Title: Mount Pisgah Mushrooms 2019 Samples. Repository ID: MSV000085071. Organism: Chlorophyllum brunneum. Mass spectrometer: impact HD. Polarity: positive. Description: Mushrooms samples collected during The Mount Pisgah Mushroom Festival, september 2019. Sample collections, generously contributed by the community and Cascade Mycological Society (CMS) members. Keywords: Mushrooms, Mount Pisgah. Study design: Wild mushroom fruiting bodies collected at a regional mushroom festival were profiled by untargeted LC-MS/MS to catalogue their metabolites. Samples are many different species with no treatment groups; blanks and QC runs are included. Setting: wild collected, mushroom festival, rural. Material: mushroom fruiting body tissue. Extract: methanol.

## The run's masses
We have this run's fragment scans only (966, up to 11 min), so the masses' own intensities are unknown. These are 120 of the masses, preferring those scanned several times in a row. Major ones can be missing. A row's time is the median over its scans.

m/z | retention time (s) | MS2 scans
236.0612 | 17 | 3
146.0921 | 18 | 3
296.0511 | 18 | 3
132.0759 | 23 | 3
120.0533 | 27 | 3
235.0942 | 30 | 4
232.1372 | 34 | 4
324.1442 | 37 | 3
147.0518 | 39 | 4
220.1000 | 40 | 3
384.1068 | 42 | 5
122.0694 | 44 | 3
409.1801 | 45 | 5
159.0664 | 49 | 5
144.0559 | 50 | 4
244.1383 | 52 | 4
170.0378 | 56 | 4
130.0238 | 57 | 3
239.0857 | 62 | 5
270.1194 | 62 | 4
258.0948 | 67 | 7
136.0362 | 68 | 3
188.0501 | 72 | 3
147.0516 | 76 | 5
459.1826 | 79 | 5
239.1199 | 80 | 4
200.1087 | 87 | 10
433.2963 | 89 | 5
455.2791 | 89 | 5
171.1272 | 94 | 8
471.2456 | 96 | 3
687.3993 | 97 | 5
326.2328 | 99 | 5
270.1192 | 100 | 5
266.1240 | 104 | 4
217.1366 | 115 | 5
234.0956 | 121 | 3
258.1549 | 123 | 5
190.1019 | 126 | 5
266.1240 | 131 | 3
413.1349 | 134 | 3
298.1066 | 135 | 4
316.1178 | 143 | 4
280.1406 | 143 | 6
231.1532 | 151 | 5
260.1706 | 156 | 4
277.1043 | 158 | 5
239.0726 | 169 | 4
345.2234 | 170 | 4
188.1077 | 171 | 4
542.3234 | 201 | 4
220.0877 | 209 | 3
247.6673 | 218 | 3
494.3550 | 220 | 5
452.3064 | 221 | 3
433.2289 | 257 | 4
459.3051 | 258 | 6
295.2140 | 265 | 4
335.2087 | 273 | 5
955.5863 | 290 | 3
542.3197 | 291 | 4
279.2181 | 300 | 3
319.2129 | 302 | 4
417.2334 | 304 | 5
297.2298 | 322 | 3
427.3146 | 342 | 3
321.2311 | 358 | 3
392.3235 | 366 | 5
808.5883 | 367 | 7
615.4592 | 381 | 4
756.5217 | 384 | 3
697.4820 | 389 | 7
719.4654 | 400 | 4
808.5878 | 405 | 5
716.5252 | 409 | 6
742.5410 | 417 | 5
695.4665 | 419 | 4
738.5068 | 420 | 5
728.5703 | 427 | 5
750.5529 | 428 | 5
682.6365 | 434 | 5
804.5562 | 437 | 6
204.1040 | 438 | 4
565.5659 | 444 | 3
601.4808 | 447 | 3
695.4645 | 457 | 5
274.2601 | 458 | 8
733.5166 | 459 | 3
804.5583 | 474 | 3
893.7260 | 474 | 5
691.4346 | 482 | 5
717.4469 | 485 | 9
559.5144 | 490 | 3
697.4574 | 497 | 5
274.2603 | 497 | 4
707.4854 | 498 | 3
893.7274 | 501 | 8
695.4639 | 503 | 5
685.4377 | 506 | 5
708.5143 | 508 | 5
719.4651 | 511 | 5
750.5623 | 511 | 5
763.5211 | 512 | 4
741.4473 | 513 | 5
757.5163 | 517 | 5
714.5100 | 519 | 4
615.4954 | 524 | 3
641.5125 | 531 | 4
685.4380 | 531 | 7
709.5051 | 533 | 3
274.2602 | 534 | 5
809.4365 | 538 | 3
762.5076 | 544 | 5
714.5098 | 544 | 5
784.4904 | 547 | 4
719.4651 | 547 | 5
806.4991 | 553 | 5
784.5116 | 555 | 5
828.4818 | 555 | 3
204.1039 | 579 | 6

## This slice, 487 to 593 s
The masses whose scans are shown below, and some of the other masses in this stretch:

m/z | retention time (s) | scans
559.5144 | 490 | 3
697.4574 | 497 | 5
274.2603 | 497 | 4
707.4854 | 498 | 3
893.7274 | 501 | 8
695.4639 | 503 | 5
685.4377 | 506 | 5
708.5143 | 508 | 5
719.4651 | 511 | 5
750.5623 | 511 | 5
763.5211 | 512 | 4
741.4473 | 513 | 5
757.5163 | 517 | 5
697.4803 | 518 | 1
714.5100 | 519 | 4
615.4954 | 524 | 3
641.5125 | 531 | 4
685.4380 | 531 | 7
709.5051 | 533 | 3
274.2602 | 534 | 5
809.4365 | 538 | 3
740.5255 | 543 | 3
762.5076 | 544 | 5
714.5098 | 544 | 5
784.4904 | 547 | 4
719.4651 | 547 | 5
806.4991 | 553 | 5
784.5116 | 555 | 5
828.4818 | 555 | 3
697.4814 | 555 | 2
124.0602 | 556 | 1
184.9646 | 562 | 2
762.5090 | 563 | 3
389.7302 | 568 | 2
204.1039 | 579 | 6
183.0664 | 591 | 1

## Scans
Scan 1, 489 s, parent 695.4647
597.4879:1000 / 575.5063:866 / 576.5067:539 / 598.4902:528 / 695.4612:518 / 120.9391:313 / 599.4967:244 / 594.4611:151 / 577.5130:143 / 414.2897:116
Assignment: Likely the lipid PA 34:2 (C37H69O8P, [M+Na]+).
Peaks: m/z 597.4879 C37H66NaO4+ (H3PO4 lost) | m/z 598.4902 C37H67NaO4+• | m/z 695.4612 C37H69NaO8P+ precursor

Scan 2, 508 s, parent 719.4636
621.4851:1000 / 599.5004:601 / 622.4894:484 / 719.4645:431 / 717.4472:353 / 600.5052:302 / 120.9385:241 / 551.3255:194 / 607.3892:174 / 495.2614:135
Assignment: Tentative composition C39H69NaO8P+.

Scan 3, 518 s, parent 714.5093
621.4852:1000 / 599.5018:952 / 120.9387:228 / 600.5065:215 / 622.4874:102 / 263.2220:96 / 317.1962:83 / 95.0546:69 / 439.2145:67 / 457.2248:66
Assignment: Tentative composition C39H73NO8P+. Likely class: Glycerophospholipids. Another ion of the same compound would help confirm this.
Peaks: m/z 263.2220 C14H31O4+ | m/z 621.4852 C34H70O7P+ (C5H3NO lost)

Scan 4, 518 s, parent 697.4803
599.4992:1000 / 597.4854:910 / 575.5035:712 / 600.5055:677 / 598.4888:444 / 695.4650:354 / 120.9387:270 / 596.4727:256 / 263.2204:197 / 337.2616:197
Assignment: Composition C39H70O8P+; not identified further.

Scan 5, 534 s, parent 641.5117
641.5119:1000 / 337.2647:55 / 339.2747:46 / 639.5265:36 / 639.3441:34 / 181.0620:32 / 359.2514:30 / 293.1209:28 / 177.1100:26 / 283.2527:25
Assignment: Tentative composition C39H70NaO5+. This scan alone may not settle the call.

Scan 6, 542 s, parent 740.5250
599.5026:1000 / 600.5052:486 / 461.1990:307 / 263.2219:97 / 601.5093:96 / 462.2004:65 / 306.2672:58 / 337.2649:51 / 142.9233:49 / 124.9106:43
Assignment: Level 3: PE 36:4 | C41H74NO8P | [M+H]+.
Peaks: m/z 263.2219 C14H31O4+ | m/z 599.5026 C39H67O4+

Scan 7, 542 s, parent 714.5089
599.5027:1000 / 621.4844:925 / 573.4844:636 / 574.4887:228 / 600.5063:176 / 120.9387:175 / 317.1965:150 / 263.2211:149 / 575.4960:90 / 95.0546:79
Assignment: phosphatidylethanolamine; PE 34:3; C39H72NO8P; [M+H]+.
Peaks: m/z 263.2211 C14H31O4+ | m/z 621.4844 C34H70O7P+ (C5H3NO lost)

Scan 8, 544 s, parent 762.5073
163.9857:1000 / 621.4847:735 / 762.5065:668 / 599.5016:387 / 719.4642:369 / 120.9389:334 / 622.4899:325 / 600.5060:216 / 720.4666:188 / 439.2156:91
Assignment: Appears at about the same time as scan 6, and the two masses fit one molecule, C41H74NO8P, as [M+H]+ there and [M+Na]+ here. The ion is then C41H74NNaO8P+.
Peaks: m/z 621.4847 C39H66NaO4+ | m/z 719.4642 C39H69NaO8P+ (C2H5N lost) | m/z 720.4666 C39H70NaO8P+• | m/z 762.5065 C41H74NNaO8P+ precursor

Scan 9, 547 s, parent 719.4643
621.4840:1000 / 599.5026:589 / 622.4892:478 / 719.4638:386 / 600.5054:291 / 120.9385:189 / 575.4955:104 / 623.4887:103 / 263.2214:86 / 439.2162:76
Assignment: Tentatively the lipid PA 36:4 (C39H69O8P, [M+Na]+).
Peaks: m/z 263.2214 C14H31O4+ | m/z 599.5026 C37H68NaO4+ | m/z 621.4840 C39H66NaO4+ (H3PO4 lost) | m/z 719.4638 C39H69NaO8P+ precursor

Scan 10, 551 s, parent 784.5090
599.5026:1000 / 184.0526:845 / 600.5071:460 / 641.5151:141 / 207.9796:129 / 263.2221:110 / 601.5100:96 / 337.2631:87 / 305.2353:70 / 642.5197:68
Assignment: Tentatively the lipid PS 34:1 (C40H76NO10P, [M+Na]+). Another ion of the same compound would help confirm this.
Peaks: m/z 263.2221 C14H31O4+

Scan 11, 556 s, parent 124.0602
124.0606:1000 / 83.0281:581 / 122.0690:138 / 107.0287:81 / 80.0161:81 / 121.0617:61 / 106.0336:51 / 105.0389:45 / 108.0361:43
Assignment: Tentative composition C2H7N5Na+. This scan alone may not settle the call.

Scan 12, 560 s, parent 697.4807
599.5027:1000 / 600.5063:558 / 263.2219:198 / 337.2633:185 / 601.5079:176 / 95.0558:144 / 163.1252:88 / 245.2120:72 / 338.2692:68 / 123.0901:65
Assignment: C39H70O8P+; most likely C39H69O8P as [M+H]+. No structure assigned. Likely class: Glycerophospholipids.
Peaks: m/z 245.2120 C14H29O3+ | m/z 263.2219 C14H31O4+ | m/z 599.5027 C39H67O4+ (H3PO4 lost)

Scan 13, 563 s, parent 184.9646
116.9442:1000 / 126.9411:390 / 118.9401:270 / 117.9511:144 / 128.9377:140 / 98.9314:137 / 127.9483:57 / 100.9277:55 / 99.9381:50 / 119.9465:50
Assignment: Likely inorganic or metal-containing ion.

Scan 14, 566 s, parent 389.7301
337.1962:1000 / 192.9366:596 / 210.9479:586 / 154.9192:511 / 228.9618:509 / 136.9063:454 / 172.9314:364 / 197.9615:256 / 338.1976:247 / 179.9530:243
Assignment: Likely inorganic or metal-containing ion.

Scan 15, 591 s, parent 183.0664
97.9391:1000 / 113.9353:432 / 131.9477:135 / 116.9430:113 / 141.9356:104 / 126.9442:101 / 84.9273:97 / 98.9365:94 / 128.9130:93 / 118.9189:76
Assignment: Likely inorganic or metal-containing ion.

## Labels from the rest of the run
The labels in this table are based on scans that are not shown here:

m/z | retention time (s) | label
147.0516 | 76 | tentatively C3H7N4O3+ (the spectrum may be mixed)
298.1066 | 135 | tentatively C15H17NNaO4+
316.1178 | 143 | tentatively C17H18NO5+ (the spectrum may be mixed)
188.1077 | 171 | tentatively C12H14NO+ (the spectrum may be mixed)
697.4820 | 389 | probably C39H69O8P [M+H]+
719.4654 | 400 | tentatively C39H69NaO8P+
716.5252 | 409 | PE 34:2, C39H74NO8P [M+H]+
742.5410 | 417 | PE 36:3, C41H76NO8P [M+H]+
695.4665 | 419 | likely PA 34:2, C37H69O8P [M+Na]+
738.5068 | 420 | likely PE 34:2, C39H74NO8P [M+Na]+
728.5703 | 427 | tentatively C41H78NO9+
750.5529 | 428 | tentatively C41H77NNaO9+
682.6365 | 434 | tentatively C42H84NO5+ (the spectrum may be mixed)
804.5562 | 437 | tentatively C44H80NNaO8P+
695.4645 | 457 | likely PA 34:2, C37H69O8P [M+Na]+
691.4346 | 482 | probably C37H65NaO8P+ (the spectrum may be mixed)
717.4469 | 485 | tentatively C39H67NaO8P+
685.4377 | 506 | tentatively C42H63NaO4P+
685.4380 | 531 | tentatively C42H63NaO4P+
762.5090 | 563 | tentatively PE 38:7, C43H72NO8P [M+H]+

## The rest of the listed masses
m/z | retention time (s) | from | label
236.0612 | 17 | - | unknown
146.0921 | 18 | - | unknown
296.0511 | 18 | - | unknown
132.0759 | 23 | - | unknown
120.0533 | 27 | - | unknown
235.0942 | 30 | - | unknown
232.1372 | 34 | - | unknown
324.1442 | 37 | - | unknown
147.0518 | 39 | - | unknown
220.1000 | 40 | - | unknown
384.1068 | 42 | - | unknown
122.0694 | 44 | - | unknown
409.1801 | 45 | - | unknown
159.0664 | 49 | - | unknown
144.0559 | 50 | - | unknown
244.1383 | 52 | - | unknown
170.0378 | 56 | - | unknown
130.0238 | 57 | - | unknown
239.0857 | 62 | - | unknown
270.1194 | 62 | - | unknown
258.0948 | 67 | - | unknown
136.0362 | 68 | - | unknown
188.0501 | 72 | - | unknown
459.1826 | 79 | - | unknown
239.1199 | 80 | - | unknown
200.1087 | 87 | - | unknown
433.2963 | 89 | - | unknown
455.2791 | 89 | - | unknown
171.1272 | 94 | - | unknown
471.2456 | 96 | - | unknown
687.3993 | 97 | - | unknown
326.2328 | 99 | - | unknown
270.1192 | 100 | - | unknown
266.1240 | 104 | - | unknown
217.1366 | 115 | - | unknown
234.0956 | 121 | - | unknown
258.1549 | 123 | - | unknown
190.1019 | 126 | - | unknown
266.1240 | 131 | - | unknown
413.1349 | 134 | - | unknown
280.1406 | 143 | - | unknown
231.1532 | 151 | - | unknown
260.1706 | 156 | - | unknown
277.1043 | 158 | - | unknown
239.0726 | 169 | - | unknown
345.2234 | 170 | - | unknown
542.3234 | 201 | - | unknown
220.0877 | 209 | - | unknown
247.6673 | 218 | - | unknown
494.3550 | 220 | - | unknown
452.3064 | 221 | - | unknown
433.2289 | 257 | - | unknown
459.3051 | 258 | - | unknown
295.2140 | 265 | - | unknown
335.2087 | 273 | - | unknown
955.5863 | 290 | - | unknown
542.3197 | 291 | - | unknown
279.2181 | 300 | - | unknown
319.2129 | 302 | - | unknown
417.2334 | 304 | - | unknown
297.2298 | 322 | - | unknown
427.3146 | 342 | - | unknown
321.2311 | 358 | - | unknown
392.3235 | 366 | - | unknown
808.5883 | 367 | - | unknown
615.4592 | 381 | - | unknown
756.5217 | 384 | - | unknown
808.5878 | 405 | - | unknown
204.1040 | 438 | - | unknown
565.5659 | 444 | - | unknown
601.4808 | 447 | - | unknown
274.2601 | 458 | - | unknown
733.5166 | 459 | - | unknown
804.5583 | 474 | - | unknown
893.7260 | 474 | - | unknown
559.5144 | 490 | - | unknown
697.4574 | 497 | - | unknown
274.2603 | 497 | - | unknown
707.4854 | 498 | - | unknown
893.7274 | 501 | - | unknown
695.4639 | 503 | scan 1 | likely PA 34:2, C37H69O8P [M+Na]+
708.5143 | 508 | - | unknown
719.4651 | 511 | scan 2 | tentatively C39H69NaO8P+
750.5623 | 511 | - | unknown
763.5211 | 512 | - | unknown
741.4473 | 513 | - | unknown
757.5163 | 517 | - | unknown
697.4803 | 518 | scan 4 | probably C39H70O8P+
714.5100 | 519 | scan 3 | tentatively C39H73NO8P+
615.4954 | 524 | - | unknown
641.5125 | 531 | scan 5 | tentatively C39H70NaO5+
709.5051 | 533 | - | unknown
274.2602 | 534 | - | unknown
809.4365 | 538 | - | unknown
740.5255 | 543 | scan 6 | PE 36:4, C41H74NO8P [M+H]+
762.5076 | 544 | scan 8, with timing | probably [M+Na]+ of the molecule that gives 740.5255 (PE 36:4)
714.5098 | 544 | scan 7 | PE 34:3, C39H72NO8P [M+H]+
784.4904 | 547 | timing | probably [M+2Na-H]+ of the molecule that gives 740.5255 (PE 36:4)
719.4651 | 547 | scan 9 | tentatively PA 36:4, C39H69O8P [M+Na]+
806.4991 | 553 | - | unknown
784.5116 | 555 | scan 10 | tentatively PS 34:1, C40H76NO10P [M+Na]+
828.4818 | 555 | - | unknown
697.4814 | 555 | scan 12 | probably C39H69O8P [M+H]+
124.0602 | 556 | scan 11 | tentatively C2H7N5Na+
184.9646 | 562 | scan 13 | probably an inorganic or metal-containing ion
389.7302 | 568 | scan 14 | probably an inorganic or metal-containing ion
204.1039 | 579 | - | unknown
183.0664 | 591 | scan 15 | probably an inorganic or metal-containing ion

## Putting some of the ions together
- At 543 s, 3 masses probably come from one molecule, PE 36:4 (C41H74NO8P): 740.5255 [M+H]+, 762.5076 [M+Na]+ and 784.4904 [M+2Na-H]+.